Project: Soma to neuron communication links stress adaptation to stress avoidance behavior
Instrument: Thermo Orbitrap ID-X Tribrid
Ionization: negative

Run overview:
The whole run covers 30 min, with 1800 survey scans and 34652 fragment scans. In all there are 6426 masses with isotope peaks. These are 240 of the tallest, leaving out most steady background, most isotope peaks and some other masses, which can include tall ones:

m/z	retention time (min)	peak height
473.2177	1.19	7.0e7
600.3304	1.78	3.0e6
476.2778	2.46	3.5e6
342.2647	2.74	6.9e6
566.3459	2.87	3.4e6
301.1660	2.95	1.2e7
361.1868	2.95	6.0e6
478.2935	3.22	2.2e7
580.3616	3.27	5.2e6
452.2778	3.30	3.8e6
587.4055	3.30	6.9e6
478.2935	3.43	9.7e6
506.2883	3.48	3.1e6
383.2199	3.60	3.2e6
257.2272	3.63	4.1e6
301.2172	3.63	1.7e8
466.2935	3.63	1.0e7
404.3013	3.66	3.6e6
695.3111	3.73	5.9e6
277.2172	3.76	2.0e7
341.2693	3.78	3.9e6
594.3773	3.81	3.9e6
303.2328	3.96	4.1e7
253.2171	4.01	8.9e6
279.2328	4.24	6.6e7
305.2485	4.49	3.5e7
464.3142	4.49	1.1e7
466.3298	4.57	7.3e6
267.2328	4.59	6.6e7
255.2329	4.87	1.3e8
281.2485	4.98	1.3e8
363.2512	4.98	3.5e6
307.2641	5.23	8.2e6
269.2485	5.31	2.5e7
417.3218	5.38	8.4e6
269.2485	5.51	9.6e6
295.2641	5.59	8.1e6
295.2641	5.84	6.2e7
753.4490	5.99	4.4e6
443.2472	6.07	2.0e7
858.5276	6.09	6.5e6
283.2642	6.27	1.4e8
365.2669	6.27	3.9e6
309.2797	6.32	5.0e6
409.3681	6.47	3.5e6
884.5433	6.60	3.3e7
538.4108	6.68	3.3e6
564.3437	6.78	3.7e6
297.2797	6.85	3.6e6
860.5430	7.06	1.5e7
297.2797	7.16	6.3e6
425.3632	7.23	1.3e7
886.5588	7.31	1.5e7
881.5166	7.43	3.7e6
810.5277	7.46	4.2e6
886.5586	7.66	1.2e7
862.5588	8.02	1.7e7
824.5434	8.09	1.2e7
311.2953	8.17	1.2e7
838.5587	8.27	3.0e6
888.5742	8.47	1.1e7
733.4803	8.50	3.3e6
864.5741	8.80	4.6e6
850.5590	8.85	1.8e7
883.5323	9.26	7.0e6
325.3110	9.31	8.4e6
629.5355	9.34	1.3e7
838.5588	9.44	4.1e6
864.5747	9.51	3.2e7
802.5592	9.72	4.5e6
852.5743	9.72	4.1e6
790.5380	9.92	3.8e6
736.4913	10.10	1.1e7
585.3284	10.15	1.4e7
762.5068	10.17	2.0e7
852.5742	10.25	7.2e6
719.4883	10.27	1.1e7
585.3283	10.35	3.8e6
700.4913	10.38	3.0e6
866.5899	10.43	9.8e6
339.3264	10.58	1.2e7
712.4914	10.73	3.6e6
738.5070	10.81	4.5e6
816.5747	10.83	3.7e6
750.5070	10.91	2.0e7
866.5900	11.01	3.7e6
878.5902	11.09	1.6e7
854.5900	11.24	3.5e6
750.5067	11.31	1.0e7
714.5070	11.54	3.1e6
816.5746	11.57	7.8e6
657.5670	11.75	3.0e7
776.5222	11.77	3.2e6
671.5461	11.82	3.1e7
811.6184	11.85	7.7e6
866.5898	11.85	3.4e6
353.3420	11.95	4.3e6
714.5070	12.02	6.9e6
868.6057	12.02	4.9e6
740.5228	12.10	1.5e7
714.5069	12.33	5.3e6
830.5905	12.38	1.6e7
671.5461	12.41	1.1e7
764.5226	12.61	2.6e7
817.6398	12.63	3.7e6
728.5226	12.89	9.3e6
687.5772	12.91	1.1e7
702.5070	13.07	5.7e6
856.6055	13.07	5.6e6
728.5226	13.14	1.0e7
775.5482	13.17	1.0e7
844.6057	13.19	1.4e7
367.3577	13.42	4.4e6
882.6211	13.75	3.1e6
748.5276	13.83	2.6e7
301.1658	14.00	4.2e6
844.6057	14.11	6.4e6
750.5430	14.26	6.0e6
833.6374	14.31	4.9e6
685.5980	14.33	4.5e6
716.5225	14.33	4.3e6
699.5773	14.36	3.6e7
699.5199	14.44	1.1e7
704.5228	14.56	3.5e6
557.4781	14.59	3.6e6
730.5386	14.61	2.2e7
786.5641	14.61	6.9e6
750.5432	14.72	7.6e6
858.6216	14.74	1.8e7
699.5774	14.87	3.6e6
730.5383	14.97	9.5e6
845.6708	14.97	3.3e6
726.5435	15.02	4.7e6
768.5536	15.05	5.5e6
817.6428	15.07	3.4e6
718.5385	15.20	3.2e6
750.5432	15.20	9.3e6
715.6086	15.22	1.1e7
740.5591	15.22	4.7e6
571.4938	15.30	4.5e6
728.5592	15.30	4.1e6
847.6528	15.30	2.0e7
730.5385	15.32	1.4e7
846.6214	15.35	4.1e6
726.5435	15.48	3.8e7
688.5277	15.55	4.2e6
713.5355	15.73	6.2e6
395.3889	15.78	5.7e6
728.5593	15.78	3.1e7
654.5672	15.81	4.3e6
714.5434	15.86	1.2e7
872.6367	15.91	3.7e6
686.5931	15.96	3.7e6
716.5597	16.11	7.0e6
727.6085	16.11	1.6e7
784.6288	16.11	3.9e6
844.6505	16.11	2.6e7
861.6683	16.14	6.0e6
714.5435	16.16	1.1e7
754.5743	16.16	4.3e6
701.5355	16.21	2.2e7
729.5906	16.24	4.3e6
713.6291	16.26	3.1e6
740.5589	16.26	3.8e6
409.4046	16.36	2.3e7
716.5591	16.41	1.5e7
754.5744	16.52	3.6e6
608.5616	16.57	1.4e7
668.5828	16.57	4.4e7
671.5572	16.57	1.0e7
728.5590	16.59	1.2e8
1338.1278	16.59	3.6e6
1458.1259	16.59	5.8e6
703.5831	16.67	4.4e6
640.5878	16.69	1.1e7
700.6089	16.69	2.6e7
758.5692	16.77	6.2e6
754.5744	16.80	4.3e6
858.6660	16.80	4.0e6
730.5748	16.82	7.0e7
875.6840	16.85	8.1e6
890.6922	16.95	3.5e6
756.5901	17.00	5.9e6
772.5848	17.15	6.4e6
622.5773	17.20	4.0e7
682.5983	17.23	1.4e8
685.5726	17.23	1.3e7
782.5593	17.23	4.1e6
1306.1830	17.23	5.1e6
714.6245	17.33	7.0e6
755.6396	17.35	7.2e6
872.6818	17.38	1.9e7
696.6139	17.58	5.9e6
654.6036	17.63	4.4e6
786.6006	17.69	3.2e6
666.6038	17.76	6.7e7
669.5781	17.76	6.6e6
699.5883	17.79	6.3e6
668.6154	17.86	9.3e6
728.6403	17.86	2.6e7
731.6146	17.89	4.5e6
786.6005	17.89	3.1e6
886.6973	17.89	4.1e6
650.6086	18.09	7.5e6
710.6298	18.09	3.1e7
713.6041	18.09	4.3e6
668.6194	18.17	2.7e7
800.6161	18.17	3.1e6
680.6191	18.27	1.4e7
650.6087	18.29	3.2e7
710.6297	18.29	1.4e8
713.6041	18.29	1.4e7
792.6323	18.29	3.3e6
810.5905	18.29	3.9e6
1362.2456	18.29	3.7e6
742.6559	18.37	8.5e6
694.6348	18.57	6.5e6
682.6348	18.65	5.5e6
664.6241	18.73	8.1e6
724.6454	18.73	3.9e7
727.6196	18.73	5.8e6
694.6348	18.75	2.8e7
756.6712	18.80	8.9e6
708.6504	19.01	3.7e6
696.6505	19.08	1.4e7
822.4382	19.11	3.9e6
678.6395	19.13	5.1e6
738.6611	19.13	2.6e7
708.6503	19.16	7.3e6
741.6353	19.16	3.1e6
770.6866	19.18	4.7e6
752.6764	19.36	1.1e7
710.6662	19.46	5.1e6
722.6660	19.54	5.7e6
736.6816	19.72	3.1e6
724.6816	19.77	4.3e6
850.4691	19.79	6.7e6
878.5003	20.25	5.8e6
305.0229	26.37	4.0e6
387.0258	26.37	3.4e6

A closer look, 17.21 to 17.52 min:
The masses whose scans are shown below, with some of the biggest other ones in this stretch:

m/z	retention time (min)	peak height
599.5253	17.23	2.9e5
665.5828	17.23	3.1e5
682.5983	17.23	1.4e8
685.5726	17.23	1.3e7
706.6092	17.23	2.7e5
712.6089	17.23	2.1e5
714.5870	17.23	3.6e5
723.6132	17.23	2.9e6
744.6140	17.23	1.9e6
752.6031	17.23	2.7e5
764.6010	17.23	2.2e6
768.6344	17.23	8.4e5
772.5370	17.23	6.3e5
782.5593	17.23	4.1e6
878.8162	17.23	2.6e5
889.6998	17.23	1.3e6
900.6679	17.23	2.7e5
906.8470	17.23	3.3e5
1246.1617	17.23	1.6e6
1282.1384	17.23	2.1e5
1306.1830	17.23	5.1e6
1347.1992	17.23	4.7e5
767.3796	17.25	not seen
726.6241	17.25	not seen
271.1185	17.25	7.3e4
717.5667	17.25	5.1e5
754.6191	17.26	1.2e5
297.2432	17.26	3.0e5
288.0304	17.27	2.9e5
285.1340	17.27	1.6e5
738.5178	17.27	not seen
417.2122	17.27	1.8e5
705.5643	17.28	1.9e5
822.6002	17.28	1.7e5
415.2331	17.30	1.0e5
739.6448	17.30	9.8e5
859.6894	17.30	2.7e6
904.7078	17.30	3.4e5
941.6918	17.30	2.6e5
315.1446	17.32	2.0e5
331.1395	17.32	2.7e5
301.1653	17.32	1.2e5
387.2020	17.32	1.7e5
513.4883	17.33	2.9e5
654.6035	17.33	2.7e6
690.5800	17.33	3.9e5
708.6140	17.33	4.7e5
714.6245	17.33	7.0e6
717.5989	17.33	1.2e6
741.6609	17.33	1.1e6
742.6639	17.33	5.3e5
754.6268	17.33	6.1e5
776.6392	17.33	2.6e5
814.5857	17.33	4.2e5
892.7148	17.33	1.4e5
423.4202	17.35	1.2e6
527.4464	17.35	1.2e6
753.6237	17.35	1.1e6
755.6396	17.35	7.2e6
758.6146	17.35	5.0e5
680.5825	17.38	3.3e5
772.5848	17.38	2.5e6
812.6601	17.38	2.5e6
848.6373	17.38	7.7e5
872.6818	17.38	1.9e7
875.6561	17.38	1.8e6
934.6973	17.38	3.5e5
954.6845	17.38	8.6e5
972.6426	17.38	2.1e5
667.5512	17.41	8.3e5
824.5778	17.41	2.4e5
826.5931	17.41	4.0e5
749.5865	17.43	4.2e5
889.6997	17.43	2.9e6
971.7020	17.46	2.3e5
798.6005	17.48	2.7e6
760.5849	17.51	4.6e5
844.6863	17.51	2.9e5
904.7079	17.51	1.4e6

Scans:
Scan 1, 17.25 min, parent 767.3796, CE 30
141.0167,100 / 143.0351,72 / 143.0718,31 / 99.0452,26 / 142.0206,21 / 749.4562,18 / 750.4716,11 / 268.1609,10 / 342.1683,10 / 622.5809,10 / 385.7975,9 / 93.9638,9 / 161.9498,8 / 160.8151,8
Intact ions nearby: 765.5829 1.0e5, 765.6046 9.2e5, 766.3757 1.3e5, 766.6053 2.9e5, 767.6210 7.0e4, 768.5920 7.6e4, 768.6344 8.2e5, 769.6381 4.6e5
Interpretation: Not annotated.

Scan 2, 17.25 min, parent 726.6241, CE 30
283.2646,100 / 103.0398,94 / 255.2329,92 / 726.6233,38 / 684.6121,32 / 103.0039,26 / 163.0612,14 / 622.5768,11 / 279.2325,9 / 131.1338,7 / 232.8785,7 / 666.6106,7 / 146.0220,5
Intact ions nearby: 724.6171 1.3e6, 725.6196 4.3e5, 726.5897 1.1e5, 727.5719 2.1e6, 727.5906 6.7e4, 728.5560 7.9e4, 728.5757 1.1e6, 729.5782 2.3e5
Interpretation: Ion formula probably C43H84NO7-. Another ion of the same compound would help confirm this. Estimated probability 0.80.
Peak formulas, by exact mass:
  103.0039 = C3H3O4-
  103.0398 = C4H7O3-
  163.0612 = C6H11O5-
  255.2329 = C16H31O2-
  279.2325 = C18H31O2-
  283.2646 = C18H35O2-
  622.5768 = C39H76NO4-
  726.6233 = precursor

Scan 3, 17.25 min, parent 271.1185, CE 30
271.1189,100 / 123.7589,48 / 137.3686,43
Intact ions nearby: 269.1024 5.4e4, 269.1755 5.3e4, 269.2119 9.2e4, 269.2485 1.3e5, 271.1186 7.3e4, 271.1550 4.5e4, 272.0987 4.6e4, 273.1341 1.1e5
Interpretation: The ion is C13H19O6-. A better scan would help confirm this.

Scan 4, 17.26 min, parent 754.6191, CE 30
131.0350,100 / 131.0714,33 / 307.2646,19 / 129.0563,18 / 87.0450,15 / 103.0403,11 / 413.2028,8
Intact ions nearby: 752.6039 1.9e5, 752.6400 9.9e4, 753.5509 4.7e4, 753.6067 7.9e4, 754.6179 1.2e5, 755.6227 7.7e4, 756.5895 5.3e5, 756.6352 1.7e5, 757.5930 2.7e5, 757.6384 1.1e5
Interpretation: Ion formula probably C44H84NO8-. Another ion of the same compound would help confirm this. Estimated probability 0.53.
Peak formulas, by exact mass:
  87.0450 = C4H7O2-
  103.0403 = C4H7O3-
  129.0563 = C6H9O3-
  131.0350 = C5H7O4-
  131.0714 = C6H11O3-
  307.2646 = C20H35O2-

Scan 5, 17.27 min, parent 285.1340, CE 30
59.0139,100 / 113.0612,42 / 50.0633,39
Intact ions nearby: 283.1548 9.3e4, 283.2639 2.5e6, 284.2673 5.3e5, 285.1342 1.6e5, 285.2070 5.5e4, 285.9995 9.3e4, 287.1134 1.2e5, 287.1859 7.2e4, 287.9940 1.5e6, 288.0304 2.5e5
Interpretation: The ion is C14H21O6-. Estimated probability 0.92.
Peak formulas, by exact mass:
  59.0139 = C2H3O2-
  113.0612 = C6H9O2-

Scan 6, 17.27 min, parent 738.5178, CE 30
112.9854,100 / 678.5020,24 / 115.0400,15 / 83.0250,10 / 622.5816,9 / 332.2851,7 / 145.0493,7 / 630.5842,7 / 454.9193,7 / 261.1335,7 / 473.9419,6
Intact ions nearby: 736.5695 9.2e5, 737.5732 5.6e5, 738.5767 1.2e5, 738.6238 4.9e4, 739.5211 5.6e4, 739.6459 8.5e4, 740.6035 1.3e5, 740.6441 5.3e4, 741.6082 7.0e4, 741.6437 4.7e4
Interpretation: Unknown.

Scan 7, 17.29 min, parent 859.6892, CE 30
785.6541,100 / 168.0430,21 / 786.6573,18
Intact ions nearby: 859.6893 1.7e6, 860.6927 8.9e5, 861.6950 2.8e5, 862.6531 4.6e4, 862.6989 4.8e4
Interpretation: Lipid SM 41:1;O2 (C46H93N2O6P, [M+CH3COO]-); chains and positions are not fixed. Estimated probability 0.97.
Peak formulas, by exact mass:
  168.0430 = C4H11NO4P-
  785.6541 = C45H90N2O6P- (C3H6O2 lost)

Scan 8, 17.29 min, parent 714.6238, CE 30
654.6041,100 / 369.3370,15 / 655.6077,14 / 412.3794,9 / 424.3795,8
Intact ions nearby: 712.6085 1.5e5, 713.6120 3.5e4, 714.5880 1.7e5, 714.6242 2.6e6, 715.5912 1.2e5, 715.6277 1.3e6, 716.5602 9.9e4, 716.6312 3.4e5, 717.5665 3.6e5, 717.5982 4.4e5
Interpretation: The ion is C42H84NO7-. Estimated probability 1.00. Class: Sphingolipids.
Peak formulas, by exact mass:
  369.3370 = C23H45O3-
  412.3794 = C25H50NO3-
  424.3795 = C26H50NO3-
  654.6041 = C40H80NO5- (C2H4O2 lost)

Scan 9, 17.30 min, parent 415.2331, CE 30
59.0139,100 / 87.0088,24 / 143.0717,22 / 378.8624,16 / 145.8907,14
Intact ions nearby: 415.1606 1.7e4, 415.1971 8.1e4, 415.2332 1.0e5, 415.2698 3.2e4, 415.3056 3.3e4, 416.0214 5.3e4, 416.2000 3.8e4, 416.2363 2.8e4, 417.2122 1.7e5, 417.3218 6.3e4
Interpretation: The ion is C21H35O8-. Estimated probability 0.93.
Peak formulas, by exact mass:
  59.0139 = C2H3O2-
  87.0088 = C3H3O3-
  143.0717 = C7H11O3-

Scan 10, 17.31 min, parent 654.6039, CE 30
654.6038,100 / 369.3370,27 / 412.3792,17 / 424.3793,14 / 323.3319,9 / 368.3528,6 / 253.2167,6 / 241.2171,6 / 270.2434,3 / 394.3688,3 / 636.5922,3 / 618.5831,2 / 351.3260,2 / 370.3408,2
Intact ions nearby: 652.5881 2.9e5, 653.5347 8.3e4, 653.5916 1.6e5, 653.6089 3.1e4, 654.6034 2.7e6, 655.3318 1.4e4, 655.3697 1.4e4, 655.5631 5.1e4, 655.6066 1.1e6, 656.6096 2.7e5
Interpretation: Comes out with scan 8, and together they fit one molecule, C40H81NO5, as [M+CH3COO]- there and [M-H]- here. The ion is then C40H80NO5-.
Peak formulas, by exact mass:
  241.2171 = C15H29O2-
  253.2167 = C16H29O2-
  270.2434 = C16H32NO2-
  323.3319 = C22H43O-
  351.3260 = C23H43O2-
  368.3528 = C23H46NO2-
  369.3370 = C23H45O3-
  394.3688 = C25H48NO2-
  412.3792 = C25H50NO3-
  424.3793 = C26H50NO3-
  618.5831 = C40H76NO3- (2 H2O lost)
  636.5922 = C40H78NO4- (H2O lost)
  654.6038 = precursor

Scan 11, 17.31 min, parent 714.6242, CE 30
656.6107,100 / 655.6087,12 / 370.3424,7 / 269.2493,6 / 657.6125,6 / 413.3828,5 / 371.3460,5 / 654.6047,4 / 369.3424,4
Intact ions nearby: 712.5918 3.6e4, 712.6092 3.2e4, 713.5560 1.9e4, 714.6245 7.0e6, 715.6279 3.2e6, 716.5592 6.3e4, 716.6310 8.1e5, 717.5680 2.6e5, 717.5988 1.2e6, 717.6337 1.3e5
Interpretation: Ion formula probably C42H84NO7-. Much of the strong signal is not assigned to this ion.

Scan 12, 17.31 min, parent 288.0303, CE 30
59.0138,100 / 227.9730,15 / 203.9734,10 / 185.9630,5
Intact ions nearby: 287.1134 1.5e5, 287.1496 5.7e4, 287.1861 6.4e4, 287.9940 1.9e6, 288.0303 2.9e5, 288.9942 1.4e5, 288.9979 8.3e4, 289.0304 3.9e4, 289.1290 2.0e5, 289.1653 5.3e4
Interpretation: Ranked ion formulas (unconfirmed): C7H15NO7PS- 0.08. The spectrum may be mixed.

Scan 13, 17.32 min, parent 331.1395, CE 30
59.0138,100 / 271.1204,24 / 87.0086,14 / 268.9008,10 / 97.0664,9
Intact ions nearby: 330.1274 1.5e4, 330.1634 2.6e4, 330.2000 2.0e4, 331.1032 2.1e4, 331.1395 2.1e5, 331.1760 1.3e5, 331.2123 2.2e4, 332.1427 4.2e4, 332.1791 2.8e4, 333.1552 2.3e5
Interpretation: The ion is C15H23O8-. Estimated probability 0.99.
Peak formulas, by exact mass:
  59.0138 = C2H3O2-
  87.0086 = C3H3O3-
  97.0664 = C6H9O-

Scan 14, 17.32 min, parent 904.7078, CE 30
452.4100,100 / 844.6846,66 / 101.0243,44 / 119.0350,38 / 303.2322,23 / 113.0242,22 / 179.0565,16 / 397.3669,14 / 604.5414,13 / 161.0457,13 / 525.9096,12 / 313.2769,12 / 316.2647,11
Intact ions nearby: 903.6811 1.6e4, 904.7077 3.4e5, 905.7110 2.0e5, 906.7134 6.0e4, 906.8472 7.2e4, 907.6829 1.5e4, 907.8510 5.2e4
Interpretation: Likely formula C48H95NO10 ([M+CH3COO]-, ion C50H98NO12-). Estimated probability 0.94.
Peak formulas, by exact mass:
  101.0243 = C4H5O3-
  113.0242 = C5H5O3-
  119.0350 = C4H7O4-
  161.0457 = C6H9O5-
  179.0565 = C6H11O6-
  303.2322 = C20H31O2-
  313.2769 = C22H35N-•
  316.2647 = C21H34NO-
  452.4100 = C28H54NO3-

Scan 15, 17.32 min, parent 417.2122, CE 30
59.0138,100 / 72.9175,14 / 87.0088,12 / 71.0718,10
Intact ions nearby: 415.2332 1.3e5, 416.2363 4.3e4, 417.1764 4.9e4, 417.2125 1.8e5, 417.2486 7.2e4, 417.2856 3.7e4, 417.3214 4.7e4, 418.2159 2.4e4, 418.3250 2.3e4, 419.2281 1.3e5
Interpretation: Ion formula probably C20H33O9-. Estimated probability 0.84. The spectrum may be mixed.
Peak formulas, by exact mass:
  59.0138 = C2H3O2-
  87.0088 = C3H3O3-

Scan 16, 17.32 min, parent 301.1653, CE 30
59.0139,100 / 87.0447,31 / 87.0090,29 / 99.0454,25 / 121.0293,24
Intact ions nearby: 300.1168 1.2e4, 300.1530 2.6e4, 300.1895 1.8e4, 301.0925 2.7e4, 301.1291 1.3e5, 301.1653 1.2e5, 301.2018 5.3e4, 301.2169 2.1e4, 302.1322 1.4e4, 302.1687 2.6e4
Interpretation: The ion is C15H25O6-. Estimated probability 0.99.
Peak formulas, by exact mass:
  59.0139 = C2H3O2-
  87.0090 = C3H3O3-
  87.0447 = C4H7O2-
  99.0454 = C5H7O2-
  121.0293 = C7H5O2-

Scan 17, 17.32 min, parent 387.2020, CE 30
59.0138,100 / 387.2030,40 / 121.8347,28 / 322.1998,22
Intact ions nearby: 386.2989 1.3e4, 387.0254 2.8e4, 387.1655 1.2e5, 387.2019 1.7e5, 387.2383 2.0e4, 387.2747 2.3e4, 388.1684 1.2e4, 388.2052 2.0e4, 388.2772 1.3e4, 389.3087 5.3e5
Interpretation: Ion formula probably C19H31O8-. Estimated probability 0.54. The spectrum may be mixed.
Peak formulas, by exact mass:
  59.0138 = C2H3O2-
  387.2030 = precursor

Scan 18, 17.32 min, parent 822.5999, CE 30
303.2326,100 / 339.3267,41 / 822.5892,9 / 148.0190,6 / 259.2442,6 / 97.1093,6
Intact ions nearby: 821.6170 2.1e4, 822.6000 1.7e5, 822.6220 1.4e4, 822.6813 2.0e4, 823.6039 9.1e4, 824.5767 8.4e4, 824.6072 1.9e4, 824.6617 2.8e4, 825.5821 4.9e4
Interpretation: Likely formula C47H86NO8P ([M-H]-, ion C47H85NO8P-). Estimated probability 0.99. Class: Glycerophospholipids.
Peak formulas, by exact mass:
  303.2326 = C20H31O2-
  339.3267 = C22H43O2-

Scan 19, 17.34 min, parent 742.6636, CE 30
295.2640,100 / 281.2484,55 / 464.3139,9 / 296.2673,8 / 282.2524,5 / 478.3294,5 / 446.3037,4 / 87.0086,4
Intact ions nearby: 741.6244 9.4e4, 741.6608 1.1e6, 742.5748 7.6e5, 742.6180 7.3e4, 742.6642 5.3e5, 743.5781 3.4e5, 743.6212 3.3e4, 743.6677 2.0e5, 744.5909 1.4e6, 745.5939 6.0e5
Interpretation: Ranked ion formulas (unconfirmed): C48H89NO2P- 0.09. The spectrum may be mixed.

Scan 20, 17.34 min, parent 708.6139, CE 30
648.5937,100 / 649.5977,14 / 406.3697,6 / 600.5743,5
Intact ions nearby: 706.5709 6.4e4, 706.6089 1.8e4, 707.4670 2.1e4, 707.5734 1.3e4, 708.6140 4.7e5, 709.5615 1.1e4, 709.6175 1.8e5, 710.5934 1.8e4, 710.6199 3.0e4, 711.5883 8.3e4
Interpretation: Lipid Cer 41:2;O3 (C41H79NO4, [M+CH3COO]-); chains and positions are not fixed. Estimated probability 0.95.
Peak formulas, by exact mass:
  406.3697 = C26H48NO2-
  648.5937 = C41H78NO4- (C2H4O2 lost)

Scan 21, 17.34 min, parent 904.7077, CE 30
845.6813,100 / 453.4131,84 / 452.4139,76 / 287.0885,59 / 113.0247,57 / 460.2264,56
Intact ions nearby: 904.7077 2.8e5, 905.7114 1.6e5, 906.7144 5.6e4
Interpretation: Ion formula probably C50H98NO12-.

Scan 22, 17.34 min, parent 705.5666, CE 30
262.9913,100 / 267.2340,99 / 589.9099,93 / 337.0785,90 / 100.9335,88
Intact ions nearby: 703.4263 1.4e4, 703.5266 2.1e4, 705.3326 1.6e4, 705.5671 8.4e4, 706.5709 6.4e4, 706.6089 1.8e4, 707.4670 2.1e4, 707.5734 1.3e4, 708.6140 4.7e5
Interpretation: Ion formula probably C43H77O7-. Much of the strong signal is not assigned to this ion.

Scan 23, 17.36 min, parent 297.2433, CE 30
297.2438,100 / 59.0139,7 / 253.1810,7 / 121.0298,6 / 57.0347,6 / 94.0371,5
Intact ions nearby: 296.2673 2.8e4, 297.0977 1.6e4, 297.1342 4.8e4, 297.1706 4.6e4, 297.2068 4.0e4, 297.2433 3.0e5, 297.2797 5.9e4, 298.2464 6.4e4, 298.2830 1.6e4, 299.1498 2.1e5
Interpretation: The ion is C18H33O3-. Estimated probability 0.94.
Peak formulas, by exact mass:
  57.0347 = C3H5O-
  59.0139 = C2H3O2-
  253.1810 = C15H25O3- (C3H8 lost)
  297.2438 = precursor

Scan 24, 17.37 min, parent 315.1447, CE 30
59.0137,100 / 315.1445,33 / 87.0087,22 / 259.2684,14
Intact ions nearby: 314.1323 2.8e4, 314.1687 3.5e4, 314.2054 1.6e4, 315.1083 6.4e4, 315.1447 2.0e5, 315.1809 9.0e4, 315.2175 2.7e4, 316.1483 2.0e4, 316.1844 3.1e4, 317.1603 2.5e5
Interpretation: The ion is C15H23O7-. A better scan would help confirm this. Estimated probability 0.91.
Peak formulas, by exact mass:
  59.0137 = C2H3O2-
  87.0087 = C3H3O3-
  315.1445 = precursor

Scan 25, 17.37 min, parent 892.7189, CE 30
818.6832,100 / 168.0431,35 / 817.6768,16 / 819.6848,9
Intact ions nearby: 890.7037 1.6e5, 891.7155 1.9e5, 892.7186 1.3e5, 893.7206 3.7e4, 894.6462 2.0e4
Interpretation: The ion is C49H100N2O9P-. What was isolated is the M+1 isotope of that ion.

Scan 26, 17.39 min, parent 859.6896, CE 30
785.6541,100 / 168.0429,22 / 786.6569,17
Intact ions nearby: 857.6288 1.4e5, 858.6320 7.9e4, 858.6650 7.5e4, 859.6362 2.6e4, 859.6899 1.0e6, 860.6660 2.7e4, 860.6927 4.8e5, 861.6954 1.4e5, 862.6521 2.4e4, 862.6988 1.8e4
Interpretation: Lipid SM 41:1;O2 (C46H93N2O6P, [M+CH3COO]-); chains and positions are not fixed. Estimated probability 0.97.
Peak formulas, by exact mass:
  168.0429 = C4H11NO4P-
  785.6541 = C45H90N2O6P- (C3H6O2 lost)

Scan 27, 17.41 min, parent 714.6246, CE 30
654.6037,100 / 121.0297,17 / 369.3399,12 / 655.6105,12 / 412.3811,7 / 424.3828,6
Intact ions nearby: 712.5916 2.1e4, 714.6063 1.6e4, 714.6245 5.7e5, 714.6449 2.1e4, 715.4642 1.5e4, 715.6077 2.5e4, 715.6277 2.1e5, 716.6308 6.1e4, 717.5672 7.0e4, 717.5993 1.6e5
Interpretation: The ion is C42H84NO7-. Estimated probability 1.00. Class: Sphingolipids.
Peak formulas, by exact mass:
  121.0297 = C7H5O2-
  369.3399 = C26H43N-•
  654.6037 = C40H80NO5- (C2H4O2 lost)

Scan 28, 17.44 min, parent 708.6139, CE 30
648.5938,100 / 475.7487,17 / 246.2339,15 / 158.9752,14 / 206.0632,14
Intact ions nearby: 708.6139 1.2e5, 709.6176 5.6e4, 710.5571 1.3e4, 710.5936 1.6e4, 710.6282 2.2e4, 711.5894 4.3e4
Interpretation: Tentatively the lipid Cer 41:2;O3 (C41H79NO4, [M+CH3COO]-). Estimated probability 0.58.
Peak formulas, by exact mass:
  648.5938 = C41H78NO4- (C2H4O2 lost)

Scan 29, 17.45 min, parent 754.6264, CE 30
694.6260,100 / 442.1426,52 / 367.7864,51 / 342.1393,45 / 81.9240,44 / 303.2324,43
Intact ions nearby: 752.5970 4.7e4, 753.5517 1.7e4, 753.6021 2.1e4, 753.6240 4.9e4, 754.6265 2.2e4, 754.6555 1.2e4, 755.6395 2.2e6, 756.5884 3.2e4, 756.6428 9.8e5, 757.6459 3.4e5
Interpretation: Ion formula probably C45H85O8-. What was isolated is the M+1 isotope of that ion.

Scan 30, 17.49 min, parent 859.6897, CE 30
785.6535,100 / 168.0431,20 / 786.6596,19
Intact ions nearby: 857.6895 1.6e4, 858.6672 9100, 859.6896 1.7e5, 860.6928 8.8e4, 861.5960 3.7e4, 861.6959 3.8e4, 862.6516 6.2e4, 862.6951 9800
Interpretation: Lipid SM 41:1;O2 (C46H93N2O6P, [M+CH3COO]-); chains and positions are not fixed. Estimated probability 0.97.
Peak formulas, by exact mass:
  168.0431 = C4H11NO4P-
  785.6535 = C45H90N2O6P- (C3H6O2 lost)

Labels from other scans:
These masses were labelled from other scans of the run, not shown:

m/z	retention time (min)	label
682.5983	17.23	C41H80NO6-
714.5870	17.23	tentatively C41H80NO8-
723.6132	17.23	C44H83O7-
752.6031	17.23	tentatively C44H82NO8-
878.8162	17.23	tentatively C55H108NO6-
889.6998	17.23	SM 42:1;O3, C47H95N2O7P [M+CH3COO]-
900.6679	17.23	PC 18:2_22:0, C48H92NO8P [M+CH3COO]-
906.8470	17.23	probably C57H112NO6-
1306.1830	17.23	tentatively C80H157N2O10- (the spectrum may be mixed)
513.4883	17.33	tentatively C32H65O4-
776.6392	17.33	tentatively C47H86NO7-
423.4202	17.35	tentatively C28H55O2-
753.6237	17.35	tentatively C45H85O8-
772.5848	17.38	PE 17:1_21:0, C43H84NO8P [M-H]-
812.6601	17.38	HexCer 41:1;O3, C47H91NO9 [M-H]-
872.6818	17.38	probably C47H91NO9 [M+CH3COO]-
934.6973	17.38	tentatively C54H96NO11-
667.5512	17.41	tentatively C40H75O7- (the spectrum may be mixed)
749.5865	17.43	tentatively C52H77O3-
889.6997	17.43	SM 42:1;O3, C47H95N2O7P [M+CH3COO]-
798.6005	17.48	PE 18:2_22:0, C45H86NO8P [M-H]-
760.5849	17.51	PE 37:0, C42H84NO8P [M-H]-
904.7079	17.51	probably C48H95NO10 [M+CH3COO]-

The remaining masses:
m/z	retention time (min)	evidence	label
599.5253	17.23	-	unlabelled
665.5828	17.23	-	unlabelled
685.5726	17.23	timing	probably [M+NO3]- of the molecule that gives 682.5983 (C39H77NO4)
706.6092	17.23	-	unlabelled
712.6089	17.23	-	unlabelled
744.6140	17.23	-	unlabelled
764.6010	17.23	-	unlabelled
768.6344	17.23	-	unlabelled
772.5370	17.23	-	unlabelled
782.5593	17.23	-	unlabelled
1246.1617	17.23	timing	probably [2M-H]- of the molecule that gives 682.5983 (C39H77NO4)
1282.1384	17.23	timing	probably [M+Cl]- of the molecule that gives 1306.1830 (tentatively C78H154N2O8)
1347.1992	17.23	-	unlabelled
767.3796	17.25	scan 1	unlabelled
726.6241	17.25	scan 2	tentatively C43H84NO7- (not in the survey scan, so doubtful)
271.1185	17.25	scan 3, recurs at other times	probably C13H19O6- (perhaps background, or a peak's tail)
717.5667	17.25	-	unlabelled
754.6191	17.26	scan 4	tentatively C44H84NO8-
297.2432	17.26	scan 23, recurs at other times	C18H33O3- (perhaps background, or a peak's tail)
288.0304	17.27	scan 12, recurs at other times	unlabelled (perhaps background, or a peak's tail)
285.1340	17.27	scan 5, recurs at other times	C14H21O6- (perhaps background, or a peak's tail)
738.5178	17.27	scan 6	unlabelled
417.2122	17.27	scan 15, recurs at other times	tentatively C20H33O9- (the spectrum may be mixed) (perhaps background, or a peak's tail)
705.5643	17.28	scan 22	tentatively C43H77O7- (the spectrum may be mixed)
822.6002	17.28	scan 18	probably C47H86NO8P [M-H]-
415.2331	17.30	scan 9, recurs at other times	C21H35O8- (perhaps background, or a peak's tail)
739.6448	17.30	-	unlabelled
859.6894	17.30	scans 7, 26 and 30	SM 41:1;O2, C46H93N2O6P [M+CH3COO]-
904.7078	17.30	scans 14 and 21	probably C48H95NO10 [M+CH3COO]-
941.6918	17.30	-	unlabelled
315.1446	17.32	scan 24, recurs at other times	probably C15H23O7- (perhaps background, or a peak's tail)
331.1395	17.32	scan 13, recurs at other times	C15H23O8- (perhaps background, or a peak's tail)
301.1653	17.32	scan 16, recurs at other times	C15H25O6- (perhaps background, or a peak's tail)
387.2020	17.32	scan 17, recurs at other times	tentatively C19H31O8- (the spectrum may be mixed) (perhaps background, or a peak's tail)
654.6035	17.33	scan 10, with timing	probably [M-H]- of the molecule that gives 714.6245 (C40H81NO5)
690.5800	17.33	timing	probably [M+Cl]- of the molecule that gives 714.6245 (C40H81NO5)
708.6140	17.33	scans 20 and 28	Cer 41:2;O3, C41H79NO4 [M+CH3COO]-
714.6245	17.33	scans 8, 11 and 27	C42H84NO7-, which with 654.6035, 690.5800 and 717.5989 fits [M+CH3COO]- of C40H81NO5
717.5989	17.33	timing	probably [M+NO3]- of the molecule that gives 714.6245 (C40H81NO5)
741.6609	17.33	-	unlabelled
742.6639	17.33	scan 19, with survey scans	probably an isotope peak of 741.6609
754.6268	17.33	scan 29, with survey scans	probably an isotope peak of 753.6237
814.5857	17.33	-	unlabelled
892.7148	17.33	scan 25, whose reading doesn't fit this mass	unlabelled
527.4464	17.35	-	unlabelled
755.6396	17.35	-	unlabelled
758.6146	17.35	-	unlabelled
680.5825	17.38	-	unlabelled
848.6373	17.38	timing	probably [M+Cl]- of the molecule that gives 812.6601 (HexCer 41:1;O3)
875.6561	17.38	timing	probably [M+NO3]- of the molecule that gives 812.6601 (HexCer 41:1;O3)
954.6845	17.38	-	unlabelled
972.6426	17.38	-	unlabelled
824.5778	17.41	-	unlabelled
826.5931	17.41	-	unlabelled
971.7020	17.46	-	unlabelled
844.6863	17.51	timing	probably [M-H]- of the molecule that gives 904.7079 (C48H95NO10)

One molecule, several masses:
- At 17.23 min, 3 masses probably come from one molecule, C39H77NO4: 682.5983 [M+CH3COO]-, 685.5726 [M+NO3]- and 1246.1617 [2M-H]-.
- At 17.23 min, 2 masses probably come from one molecule, C78H154N2O8: 1306.1830 [M+CH3COO]- and 1282.1384 [M+Cl]-.
- At 17.33 min, 4 masses probably come from one molecule, C40H81NO5: 714.6245 [M+CH3COO]-, 654.6035 [M-H]-, 690.5800 [M+Cl]- and 717.5989 [M+NO3]-.
- At 17.38 min, 3 masses probably come from one molecule, HexCer 41:1;O3 (C47H91NO9): 812.6601 [M-H]-, 848.6373 [M+Cl]- and 875.6561 [M+NO3]-.
- At 17.51 min, 2 masses probably come from one molecule, C48H95NO10: 904.7079 [M+CH3COO]- and 844.6863 [M-H]-.